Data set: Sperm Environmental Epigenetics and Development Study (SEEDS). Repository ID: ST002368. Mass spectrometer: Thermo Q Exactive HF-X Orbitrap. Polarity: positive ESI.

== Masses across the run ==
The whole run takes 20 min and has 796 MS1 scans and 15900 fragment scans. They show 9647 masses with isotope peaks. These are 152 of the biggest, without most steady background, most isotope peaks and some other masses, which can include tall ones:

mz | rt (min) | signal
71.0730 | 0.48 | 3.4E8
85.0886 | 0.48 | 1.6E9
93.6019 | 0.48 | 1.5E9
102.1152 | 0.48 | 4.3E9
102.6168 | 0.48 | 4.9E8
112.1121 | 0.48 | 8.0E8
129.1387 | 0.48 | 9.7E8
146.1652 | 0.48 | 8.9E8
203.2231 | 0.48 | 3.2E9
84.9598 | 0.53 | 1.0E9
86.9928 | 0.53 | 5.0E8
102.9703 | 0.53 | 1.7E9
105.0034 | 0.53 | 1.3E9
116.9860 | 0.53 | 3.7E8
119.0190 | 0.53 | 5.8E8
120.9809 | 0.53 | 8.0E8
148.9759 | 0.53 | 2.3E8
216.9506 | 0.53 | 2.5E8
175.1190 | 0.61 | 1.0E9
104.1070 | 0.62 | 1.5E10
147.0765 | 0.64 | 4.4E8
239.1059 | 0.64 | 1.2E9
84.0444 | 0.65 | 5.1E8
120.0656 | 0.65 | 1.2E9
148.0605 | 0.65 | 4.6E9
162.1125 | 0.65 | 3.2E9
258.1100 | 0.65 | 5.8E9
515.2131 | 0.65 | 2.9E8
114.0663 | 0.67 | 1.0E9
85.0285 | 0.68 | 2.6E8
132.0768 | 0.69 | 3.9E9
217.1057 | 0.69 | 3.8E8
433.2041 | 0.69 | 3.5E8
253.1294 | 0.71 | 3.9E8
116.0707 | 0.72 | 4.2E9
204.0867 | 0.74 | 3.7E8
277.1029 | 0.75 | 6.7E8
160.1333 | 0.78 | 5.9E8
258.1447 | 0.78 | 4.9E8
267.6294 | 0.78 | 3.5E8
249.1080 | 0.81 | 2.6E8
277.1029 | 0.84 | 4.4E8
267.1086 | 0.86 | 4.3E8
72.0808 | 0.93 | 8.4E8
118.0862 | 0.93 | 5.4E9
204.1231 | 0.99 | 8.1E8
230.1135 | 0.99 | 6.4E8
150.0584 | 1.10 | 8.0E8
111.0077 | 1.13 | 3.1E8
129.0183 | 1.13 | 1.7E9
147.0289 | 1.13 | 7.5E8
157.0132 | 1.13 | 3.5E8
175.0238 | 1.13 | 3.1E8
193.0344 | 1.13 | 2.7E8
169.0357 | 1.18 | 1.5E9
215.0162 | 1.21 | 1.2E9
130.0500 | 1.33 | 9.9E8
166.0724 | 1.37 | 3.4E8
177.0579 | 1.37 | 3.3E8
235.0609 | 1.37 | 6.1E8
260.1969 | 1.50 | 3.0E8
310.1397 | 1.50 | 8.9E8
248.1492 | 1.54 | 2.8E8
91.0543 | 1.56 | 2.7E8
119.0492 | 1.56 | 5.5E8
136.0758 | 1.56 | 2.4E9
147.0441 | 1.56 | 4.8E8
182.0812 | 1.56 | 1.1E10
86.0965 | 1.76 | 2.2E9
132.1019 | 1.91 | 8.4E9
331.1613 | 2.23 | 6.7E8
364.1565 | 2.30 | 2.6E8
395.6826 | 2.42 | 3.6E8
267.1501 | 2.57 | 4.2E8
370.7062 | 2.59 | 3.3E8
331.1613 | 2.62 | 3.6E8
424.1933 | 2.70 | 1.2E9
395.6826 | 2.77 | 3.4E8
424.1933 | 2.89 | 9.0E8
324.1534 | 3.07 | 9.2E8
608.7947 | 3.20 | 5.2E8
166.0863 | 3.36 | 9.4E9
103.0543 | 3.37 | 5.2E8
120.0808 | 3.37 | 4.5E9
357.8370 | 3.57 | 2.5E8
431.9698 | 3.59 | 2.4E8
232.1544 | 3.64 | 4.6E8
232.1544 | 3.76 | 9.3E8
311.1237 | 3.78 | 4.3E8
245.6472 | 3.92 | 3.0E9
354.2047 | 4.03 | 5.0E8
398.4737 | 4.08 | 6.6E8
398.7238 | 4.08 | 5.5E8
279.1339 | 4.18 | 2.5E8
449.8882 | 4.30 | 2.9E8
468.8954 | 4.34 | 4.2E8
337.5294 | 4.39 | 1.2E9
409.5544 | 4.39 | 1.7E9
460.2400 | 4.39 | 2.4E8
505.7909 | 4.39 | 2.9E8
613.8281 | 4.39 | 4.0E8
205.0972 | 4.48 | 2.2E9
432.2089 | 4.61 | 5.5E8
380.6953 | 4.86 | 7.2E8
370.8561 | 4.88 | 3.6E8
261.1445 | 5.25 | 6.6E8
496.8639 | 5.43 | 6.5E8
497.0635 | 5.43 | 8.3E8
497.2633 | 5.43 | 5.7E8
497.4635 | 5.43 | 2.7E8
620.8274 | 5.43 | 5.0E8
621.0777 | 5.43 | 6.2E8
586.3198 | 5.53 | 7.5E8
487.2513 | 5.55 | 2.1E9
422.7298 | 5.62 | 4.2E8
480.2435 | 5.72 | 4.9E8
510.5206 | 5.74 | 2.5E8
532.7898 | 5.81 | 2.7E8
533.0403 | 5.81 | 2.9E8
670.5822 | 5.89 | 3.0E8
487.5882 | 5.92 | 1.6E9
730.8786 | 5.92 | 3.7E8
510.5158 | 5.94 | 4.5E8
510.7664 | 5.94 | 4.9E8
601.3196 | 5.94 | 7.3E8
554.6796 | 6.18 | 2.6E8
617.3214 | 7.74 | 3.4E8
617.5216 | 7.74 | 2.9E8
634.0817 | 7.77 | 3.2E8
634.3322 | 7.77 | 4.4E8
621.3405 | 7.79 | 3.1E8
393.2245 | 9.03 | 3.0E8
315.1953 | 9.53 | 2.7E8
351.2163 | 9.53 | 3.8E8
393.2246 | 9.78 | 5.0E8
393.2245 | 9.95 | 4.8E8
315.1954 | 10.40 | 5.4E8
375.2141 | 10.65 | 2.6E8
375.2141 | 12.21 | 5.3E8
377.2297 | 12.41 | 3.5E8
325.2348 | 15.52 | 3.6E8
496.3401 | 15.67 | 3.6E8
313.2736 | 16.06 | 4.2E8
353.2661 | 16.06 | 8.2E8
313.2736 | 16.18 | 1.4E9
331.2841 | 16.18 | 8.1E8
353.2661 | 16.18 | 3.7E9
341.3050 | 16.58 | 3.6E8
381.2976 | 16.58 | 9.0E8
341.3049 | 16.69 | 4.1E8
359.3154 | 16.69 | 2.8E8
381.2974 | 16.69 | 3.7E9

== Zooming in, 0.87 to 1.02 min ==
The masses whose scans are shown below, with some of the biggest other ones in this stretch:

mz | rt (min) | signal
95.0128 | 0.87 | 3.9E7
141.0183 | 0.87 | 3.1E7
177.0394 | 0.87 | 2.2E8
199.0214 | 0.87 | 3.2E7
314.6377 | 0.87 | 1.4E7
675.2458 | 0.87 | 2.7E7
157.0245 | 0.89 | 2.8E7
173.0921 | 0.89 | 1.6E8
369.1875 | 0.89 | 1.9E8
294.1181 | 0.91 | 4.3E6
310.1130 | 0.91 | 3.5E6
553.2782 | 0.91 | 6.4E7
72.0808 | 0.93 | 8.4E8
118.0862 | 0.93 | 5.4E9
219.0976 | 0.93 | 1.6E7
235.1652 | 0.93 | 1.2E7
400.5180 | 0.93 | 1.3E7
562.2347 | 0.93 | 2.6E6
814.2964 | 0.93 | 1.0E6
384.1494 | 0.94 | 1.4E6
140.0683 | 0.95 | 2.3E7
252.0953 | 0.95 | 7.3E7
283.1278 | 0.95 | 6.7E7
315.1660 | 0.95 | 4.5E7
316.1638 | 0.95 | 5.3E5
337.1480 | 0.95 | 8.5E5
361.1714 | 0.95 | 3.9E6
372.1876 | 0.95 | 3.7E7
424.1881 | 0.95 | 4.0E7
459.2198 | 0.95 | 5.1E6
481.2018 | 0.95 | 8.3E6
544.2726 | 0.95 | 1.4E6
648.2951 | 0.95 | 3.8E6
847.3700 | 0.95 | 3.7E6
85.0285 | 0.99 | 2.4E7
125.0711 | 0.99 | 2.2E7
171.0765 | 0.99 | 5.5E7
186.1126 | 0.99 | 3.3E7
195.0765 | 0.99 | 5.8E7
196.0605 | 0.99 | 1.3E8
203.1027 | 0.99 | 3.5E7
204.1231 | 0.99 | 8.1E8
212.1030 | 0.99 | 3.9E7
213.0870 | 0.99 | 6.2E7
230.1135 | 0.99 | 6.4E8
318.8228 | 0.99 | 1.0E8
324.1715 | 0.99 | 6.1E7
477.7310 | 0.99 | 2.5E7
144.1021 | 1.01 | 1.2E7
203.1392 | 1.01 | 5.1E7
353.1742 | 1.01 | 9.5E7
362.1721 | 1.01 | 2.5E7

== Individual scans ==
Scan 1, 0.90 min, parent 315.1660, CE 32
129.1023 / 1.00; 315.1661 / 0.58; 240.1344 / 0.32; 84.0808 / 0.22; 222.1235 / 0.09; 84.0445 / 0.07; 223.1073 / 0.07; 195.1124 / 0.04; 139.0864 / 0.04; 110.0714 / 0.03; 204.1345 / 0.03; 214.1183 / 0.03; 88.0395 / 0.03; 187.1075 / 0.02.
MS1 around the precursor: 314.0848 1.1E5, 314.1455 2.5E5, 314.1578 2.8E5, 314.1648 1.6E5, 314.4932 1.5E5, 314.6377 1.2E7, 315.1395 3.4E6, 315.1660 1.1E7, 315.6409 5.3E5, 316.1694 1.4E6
Composition C13H23N4O5+; not identified further. Estimated probability 0.94.
Candidates, with the chance of each:
- Glu-Lys-Gly, NCCCCC(NC(=O)C(N)CCC(=O)O)C(=O)NCC(=O)O as [M+H-H2O]+: 18%
- NCCCCC(NC(=O)C1CCC(=O)N1)C(=O)NCC(=O)O as [M+H]+ (in silico): 4%
- not listed: 78%
Peaks:
- m/z 84.0445 C4H6NO+
- m/z 84.0808 C5H10N+
- m/z 129.1023 C6H13N2O+
- m/z 222.1235 C11H16N3O2+
- m/z 223.1073 C11H15N2O3+
- m/z 240.1344 C11H18N3O3+
- m/z 315.1661 C13H23N4O5+ (precursor)

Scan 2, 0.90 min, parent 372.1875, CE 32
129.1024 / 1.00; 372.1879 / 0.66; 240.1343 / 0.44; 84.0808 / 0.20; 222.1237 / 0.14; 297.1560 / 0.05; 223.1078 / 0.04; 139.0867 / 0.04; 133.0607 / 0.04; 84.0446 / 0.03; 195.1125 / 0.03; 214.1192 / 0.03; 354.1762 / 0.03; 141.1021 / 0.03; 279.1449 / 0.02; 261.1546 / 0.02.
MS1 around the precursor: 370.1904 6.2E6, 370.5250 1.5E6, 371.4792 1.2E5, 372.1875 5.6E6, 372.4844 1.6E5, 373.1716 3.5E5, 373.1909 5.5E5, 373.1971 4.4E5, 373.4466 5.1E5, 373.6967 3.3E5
Likely formula C15H25N5O6 ([M+H]+, ion C15H26N5O6+). Estimated probability 0.97. Likely class: Polypeptides.
Candidates for C15H25N5O6 [M+H]+, with the chance of each:
- NCCCCC(NC(=O)C1CCC(=O)N1)C(=O)NCC(=O)NCC(=O)O (in silico): 20%
- not listed: 80%
Peaks:
- m/z 84.0808 C5H10N+
- m/z 129.1024 C6H13N2O+
- m/z 222.1237 C11H16N3O2+
- m/z 240.1343 C11H18N3O3+
- m/z 297.1560 C13H21N4O4+
- m/z 372.1879 C15H26N5O6+ (precursor)

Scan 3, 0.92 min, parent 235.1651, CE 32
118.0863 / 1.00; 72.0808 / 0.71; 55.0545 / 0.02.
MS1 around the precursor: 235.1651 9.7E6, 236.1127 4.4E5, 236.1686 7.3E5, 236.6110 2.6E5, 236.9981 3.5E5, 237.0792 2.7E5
Composition C10H23N2O4+; not identified further. Estimated probability 1.00. Likely class: Carboxylic acids and derivatives.
Peaks:
- m/z 72.0808 C4H10N+
- m/z 118.0863 C5H12NO2+

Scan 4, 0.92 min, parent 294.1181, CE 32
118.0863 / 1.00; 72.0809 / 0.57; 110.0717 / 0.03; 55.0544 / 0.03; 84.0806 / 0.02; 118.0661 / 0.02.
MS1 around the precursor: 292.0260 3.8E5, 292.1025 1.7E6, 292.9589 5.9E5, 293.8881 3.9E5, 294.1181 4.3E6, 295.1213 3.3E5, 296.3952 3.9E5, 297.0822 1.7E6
Likely formula C11H19NO8 ([M+H]+, ion C11H20NO8+). Estimated probability 0.98.
Peaks:
- m/z 72.0809 C4H10N+
- m/z 118.0863 C5H12NO2+

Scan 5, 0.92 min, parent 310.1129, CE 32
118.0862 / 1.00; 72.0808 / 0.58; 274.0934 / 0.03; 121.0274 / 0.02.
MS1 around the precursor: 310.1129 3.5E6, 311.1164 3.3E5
Likely formula C11H19NO9 ([M+H]+, ion C11H20NO9+). Estimated probability 0.89. Likely class: Carboxylic acids and derivatives.
Candidates for C11H19NO9 [M+H]+, with the chance of each:
- CC(C)C(NC(=O)C(O)C(O)C(O)C(O)C(=O)O)C(=O)O (in silico): 16%
- not listed: 84%
Peaks:
- m/z 72.0808 C4H10N+
- m/z 118.0862 C5H12NO2+

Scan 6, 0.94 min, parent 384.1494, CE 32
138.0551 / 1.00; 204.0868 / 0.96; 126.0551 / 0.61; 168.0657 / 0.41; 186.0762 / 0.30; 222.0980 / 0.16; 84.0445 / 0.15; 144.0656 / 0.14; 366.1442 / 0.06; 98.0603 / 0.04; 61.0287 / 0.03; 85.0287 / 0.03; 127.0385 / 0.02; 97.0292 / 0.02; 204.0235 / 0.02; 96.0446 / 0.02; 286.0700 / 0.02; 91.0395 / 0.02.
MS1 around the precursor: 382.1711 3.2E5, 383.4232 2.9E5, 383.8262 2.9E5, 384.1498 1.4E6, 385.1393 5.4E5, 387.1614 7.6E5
[M+H]+ of C14H25NO11: Gal.beta.1-4GlcNAc, CC(=O)NC1C(O)OC(CO)C(OC2OC(CO)C(O)C(O)C2O)C1O, or an isomer much like it. Estimated probability 1.00.
Candidates for C14H25NO11 [M+H]+, with the chance of each:
- Gal.beta.1-4GlcNAc, CC(=O)NC1C(O)OC(CO)C(OC2OC(CO)C(O)C(O)C2O)C1O: 28%
- Glycan Lacto-N-biose, CC(=O)NC1C(O)OC(CO)C(O)C1OC1OC(CO)C(O)C(O)C1O: 14%
- beta-Galp-(1->6)-GlcNAcp, CC(=O)NC1C(O)OC(COC2OC(CO)C(O)C(O)C2O)C(O)C1O: 7%
- beta-GalpNAc-(1->2)-Galp, CC(=O)NC1C(OC2C(O)OC(CO)C(O)C2O)OC(CO)C(O)C1O: 3%
- not listed: 48%
Peaks:
- m/z 84.0445 C4H6NO+
- m/z 126.0551 C6H8NO2+
- m/z 138.0551 C7H8NO2+
- m/z 144.0656 C6H10NO3+
- m/z 168.0657 C8H10NO3+
- m/z 186.0762 C8H12NO4+
- m/z 204.0868 C8H14NO5+
- m/z 222.0980 C8H16NO6+

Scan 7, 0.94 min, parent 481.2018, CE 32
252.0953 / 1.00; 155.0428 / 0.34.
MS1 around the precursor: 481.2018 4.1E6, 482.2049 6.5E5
Composition C18H30N6NaO8+; not identified further. Estimated probability 0.99.
Peaks:
- m/z 155.0428 C4H8N2NaO3+
- m/z 252.0953 C9H15N3NaO4+

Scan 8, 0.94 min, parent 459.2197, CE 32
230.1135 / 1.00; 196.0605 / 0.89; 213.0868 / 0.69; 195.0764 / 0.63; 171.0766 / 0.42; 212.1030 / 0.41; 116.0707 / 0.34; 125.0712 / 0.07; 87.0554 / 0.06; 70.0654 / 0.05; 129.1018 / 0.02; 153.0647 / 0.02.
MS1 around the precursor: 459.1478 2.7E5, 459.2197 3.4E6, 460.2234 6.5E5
Composition C18H31N6O8+; not identified further. Estimated probability 0.99. Likely class: Carboxylic acids and derivatives.
Peaks:
- m/z 70.0654 C4H8N+
- m/z 87.0554 C3H7N2O+
- m/z 116.0707 C5H10NO2+
- m/z 125.0712 C6H9N2O+
- m/z 171.0766 C7H11N2O3+
- m/z 195.0764 C9H11N2O3+
- m/z 196.0605 C9H10NO4+
- m/z 212.1030 C9H14N3O3+
- m/z 213.0868 C9H13N2O4+
- m/z 230.1135 C9H16N3O4+

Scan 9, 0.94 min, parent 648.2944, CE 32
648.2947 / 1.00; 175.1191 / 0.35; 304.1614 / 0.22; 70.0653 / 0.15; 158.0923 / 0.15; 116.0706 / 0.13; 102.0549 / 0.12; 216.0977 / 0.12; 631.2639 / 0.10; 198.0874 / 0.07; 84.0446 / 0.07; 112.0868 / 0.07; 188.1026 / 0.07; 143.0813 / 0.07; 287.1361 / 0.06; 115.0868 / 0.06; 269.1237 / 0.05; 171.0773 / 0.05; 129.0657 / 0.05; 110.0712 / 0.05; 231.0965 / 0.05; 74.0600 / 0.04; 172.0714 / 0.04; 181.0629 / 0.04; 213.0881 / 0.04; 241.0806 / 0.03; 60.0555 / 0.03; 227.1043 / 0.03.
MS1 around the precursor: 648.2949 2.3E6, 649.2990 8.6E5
Likely formula C24H41N9O12 ([M+H]+, ion C24H42N9O12+). Estimated probability 0.99. Likely class: Polypeptides.
Candidates for C24H41N9O12 [M+H]+, with the chance of each:
- CC(O)C(NC(=O)C(N)CC(N)=O)C(=O)NC(CCC(=O)O)C(=O)NC(CCC(=O)O)C(=O)NC(CCCNC(=N)N)C(=O)O (in silico): 13%
- not listed: 87%
Peaks:
- m/z 70.0653 C4H8N+
- m/z 74.0600 C3H8NO+
- m/z 84.0446 C4H6NO+
- m/z 102.0549 C4H8NO2+
- m/z 110.0712 C5H8N3+
- m/z 112.0868 C5H10N3+
- m/z 115.0868 C5H11N2O+
- m/z 116.0706 C5H10NO2+
- m/z 129.0657 C5H9N2O2+
- m/z 143.0813 C6H11N2O2+
- m/z 158.0923 C6H12N3O2+
- m/z 171.0773 C7H11N2O3+
- m/z 172.0714 C6H10N3O3+
- m/z 175.1191 C6H15N4O2+
- m/z 181.0629 C11H7N3+•
- m/z 188.1026 C7H14N3O3+
- m/z 198.0874 C8H12N3O3+
- m/z 216.0977 C8H14N3O4+
- m/z 227.1043 C11H11N6+
- m/z 231.0965 C7H13N5O4+•
- m/z 304.1614 C11H22N5O5+
- m/z 648.2947 C24H42N9O12+ (precursor)

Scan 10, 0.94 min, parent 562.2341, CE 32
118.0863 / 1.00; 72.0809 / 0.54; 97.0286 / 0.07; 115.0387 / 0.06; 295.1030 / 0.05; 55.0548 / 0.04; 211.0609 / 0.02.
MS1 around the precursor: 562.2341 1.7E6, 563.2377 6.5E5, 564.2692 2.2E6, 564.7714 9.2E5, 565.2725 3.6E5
Level 4: C21H40NO16+.
Peaks:
- m/z 72.0809 C4H10N+
- m/z 97.0286 C5H5O2+
- m/z 115.0387 C5H7O3+
- m/z 118.0863 C5H12NO2+
- m/z 295.1030 C11H19O9+

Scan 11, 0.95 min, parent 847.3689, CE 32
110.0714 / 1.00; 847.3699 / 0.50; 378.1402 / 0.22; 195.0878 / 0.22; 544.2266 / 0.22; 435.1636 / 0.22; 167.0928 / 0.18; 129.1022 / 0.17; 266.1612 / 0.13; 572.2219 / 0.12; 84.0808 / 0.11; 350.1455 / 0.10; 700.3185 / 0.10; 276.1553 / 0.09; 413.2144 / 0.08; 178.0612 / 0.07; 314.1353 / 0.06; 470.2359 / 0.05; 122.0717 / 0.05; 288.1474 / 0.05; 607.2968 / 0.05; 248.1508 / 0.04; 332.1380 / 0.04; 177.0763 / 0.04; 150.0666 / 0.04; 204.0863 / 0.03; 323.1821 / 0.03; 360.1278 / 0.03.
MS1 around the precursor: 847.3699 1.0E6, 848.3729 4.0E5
Low-mass fragments fit 167.0928 C7H11N4O+, 129.1022 C6H13N2O+, 110.0714 C5H8N3+, 84.0808 C5H10N+. Formula: undetermined. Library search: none.

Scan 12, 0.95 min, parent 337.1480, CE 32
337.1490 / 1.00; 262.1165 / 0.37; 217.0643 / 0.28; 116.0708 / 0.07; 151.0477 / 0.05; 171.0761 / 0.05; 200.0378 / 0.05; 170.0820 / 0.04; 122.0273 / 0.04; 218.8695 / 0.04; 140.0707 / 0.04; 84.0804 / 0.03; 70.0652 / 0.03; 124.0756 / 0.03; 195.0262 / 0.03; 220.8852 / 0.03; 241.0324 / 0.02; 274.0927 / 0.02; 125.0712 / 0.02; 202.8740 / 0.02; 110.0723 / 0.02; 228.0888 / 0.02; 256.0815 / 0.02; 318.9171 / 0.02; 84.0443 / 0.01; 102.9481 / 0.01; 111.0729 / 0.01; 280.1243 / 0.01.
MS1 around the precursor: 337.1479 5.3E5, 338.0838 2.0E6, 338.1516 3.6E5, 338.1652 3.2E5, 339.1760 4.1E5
Neutral losses: C2H5NO2 to 262.1165. Low-mass fragments fit 171.0761 C7H11N2O3+, 140.0707 C7H10NO2+, 125.0712 C6H9N2O+, 124.0756 C7H10NO+, 116.0708 C5H10NO2+, 84.0804 C5H10N+, 70.0652 C4H8N+. Formula: undetermined. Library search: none.

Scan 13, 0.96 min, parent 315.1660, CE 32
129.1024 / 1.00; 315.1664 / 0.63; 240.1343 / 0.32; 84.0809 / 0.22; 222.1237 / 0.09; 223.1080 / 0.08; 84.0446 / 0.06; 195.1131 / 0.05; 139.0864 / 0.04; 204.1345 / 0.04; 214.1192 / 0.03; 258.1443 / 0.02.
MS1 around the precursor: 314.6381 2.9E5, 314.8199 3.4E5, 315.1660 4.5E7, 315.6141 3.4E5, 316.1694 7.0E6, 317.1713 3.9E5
Composition C13H23N4O5+; not identified further. Estimated probability 0.94.
Peaks:
- m/z 84.0446 C4H6NO+
- m/z 84.0809 C5H10N+
- m/z 129.1024 C6H13N2O+
- m/z 195.1131 C10H15N2O2+
- m/z 222.1237 C11H16N3O2+
- m/z 223.1080 C11H15N2O3+
- m/z 240.1343 C11H18N3O3+
- m/z 315.1664 C13H23N4O5+ (precursor)

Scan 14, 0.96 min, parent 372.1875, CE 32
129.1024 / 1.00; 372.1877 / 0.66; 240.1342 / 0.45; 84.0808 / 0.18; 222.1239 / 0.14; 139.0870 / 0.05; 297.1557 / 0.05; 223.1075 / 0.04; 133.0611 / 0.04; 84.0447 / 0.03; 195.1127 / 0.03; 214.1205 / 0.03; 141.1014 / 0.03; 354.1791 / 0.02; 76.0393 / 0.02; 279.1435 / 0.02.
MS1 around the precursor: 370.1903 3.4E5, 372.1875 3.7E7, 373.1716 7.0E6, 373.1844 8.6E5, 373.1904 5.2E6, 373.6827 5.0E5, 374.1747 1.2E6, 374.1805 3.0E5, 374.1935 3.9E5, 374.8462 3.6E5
Likely formula C15H25N5O6 ([M+H]+, ion C15H26N5O6+). Estimated probability 0.97. Likely class: Polypeptides.
Candidates for C15H25N5O6 [M+H]+, with the chance of each:
- NCCCCC(NC(=O)C1CCC(=O)N1)C(=O)NCC(=O)NCC(=O)O (in silico): 20%
- not listed: 80%
Peaks:
- m/z 84.0808 C5H10N+
- m/z 129.1024 C6H13N2O+
- m/z 133.0611 C4H9N2O3+
- m/z 139.0870 C7H11N2O+
- m/z 222.1239 C11H16N3O2+
- m/z 223.1075 C11H15N2O3+
- m/z 240.1342 C11H18N3O3+
- m/z 297.1557 C13H21N4O4+
- m/z 372.1877 C15H26N5O6+ (precursor)

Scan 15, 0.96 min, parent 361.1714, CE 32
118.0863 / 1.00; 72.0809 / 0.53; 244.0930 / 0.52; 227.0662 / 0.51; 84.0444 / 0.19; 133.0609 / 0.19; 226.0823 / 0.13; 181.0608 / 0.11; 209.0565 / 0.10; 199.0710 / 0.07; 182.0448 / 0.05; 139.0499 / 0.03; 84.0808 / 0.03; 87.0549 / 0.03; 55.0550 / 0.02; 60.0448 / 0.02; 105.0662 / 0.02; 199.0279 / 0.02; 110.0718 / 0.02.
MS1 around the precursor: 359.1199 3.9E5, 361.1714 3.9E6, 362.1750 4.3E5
[M+H]+ of C14H24N4O7; a weak lead is Asp-Gln-Val, CC(C)C(NC(=O)C(CCC(N)=O)NC(=O)C(N)CC(=O)O)C(=O)O or something close to it. Estimated probability 0.50.
Peaks:
- m/z 72.0809 C4H10N+
- m/z 84.0444 C4H6NO+
- m/z 118.0863 C5H12NO2+
- m/z 133.0609 C4H9N2O3+
- m/z 181.0608 C8H9N2O3+
- m/z 182.0448 C8H8NO4+
- m/z 199.0710 C8H11N2O4+
- m/z 226.0823 C9H12N3O4+
- m/z 227.0662 C9H11N2O5+
- m/z 244.0930 C9H14N3O5+

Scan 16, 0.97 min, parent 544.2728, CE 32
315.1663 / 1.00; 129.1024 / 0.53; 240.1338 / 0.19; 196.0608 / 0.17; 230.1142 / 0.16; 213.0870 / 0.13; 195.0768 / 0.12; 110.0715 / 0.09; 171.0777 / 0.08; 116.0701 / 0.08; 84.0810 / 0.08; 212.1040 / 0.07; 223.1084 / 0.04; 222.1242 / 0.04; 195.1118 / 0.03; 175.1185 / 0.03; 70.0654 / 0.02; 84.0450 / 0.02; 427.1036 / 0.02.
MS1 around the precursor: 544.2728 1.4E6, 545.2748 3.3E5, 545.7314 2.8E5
Ion formula probably C22H38N7O9+. Estimated probability 0.51.
Peaks:
- m/z 84.0810 C5H10N+
- m/z 110.0715 C5H8N3+
- m/z 116.0701 C5H10NO2+
- m/z 129.1024 C6H13N2O+
- m/z 195.0768 C9H11N2O3+
- m/z 196.0608 C9H10NO4+
- m/z 212.1040 C9H14N3O3+
- m/z 213.0870 C9H13N2O4+
- m/z 222.1242 C11H16N3O2+
- m/z 223.1084 C11H15N2O3+
- m/z 240.1338 C11H18N3O3+

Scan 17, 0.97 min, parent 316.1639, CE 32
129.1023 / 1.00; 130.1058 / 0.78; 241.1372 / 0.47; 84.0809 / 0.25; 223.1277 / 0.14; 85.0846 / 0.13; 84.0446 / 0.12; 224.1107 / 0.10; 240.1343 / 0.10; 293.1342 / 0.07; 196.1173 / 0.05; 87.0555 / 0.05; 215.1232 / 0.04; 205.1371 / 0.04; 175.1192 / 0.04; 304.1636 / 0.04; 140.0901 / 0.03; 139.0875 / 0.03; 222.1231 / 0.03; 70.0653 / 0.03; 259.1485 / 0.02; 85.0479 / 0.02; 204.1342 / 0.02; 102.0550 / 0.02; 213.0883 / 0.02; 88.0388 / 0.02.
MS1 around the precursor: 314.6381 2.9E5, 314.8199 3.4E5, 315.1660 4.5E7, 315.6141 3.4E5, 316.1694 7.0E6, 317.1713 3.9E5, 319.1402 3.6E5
Low-mass fragments fit 129.1023 C6H13N2O+, 84.0809 C5H10N+, 84.0446 C4H6NO+. Formula: undetermined. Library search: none. The spectrum may be mixed.

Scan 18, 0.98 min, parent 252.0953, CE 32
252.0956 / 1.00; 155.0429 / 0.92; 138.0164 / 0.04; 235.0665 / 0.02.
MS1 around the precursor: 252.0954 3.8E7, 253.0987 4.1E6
[M+Na]+ of C9H15N3O4; probably prolylasparagine, NC(=O)CC(NC(=O)C1CCCN1)C(=O)O or a near isomer. Estimated probability 0.75.
Peaks:
- m/z 138.0164 C4H5NNaO3+
- m/z 155.0429 C4H8N2NaO3+
- m/z 252.0956 C9H15N3NaO4+ (precursor)

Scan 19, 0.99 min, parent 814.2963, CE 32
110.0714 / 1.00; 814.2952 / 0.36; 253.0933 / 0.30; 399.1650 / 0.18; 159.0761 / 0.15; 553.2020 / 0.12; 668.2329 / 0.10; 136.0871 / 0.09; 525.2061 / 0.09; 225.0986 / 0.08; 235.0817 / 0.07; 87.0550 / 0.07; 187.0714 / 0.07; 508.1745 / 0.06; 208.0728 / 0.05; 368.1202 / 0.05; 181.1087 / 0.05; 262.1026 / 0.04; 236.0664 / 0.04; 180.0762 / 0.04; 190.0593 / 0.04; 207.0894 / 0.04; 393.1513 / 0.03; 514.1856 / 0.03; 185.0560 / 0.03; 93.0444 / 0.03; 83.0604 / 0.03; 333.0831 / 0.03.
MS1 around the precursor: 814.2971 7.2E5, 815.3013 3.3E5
Low-mass fragments fit 159.0761 C6H11N2O3+, 136.0871 C7H10N3+, 110.0714 C5H8N3+, 87.0550 C3H7N2O+. Formula: undetermined. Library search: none.

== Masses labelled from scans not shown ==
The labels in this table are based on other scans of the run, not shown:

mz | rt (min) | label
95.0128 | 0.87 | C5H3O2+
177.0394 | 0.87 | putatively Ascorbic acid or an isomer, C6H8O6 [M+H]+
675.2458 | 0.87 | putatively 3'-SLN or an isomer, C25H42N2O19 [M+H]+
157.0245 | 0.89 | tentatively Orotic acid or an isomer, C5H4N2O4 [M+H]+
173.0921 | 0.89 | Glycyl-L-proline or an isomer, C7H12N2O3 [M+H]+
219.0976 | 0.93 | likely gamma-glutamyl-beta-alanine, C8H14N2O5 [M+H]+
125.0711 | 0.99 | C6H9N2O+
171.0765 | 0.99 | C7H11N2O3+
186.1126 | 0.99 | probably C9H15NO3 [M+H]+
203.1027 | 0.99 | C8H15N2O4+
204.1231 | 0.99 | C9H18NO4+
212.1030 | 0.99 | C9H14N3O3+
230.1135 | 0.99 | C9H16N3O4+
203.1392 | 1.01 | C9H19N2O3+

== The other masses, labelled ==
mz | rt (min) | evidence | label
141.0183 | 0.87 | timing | probably [M+H-2H2O]+ of the molecule that gives 177.0394 (putatively Ascorbic acid or an isomer)
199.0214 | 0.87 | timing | probably [M+Na]+ of the molecule that gives 177.0394 (putatively Ascorbic acid or an isomer)
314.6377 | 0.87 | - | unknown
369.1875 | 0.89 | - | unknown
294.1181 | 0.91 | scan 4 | probably C11H19NO8 [M+H]+
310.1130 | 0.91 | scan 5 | probably C11H19NO9 [M+H]+
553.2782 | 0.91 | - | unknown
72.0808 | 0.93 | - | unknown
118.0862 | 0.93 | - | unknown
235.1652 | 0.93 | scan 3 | C10H23N2O4+
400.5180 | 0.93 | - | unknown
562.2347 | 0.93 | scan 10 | C21H40NO16+
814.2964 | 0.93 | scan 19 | unknown
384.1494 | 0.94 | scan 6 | Gal.beta.1-4GlcNAc or an isomer, C14H25NO11 [M+H]+
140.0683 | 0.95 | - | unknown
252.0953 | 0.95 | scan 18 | likely prolylasparagine or an isomer, C9H15N3O4 [M+Na]+
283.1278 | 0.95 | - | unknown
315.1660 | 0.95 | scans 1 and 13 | C13H23N4O5+
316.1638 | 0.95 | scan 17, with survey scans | probably an isotope peak of 315.1660
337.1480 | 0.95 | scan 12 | unknown
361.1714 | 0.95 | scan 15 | tentatively Asp-Gln-Val or an isomer, C14H24N4O7 [M+H]+
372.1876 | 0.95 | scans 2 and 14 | probably C15H25N5O6 [M+H]+
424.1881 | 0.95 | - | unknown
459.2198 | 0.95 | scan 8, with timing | probably [2M+H]+ of the molecule that gives 252.0953 (likely prolylasparagine or an isomer)
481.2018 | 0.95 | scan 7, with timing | probably [2M+Na]+ of the molecule that gives 252.0953 (likely prolylasparagine or an isomer)
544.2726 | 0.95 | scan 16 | tentatively C22H38N7O9+
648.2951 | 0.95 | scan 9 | probably C24H41N9O12 [M+H]+
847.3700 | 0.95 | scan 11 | unknown
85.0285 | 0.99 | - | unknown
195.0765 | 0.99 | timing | probably [M+H-H2O]+ of the molecule that gives 230.1135 (C9H12N2O4)
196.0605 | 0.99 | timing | probably [M+H-NH3]+ of the molecule that gives 230.1135 (C9H12N2O4)
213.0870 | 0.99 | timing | probably [M+H]+ of the molecule that gives 230.1135 (C9H12N2O4)
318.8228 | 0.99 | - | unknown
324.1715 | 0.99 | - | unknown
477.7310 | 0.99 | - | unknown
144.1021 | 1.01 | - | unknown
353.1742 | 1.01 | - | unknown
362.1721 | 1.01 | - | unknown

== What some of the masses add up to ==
- At 0.87 min, 3 masses probably come from one molecule, putatively Ascorbic acid or an isomer (C6H8O6): 177.0394 [M+H]+, 199.0214 [M+Na]+ and 141.0183 [M+H-2H2O]+.
- At 0.95 min, 3 masses probably come from one molecule, likely prolylasparagine or an isomer (C9H15N3O4): 252.0953 [M+Na]+, 459.2198 [2M+H]+ and 481.2018 [2M+Na]+.
- At 0.99 min, 4 masses probably come from one molecule, C9H12N2O4: 230.1135 [M+NH4]+, 213.0870 [M+H]+, 195.0765 [M+H-H2O]+ and 196.0605 [M+H-NH3]+.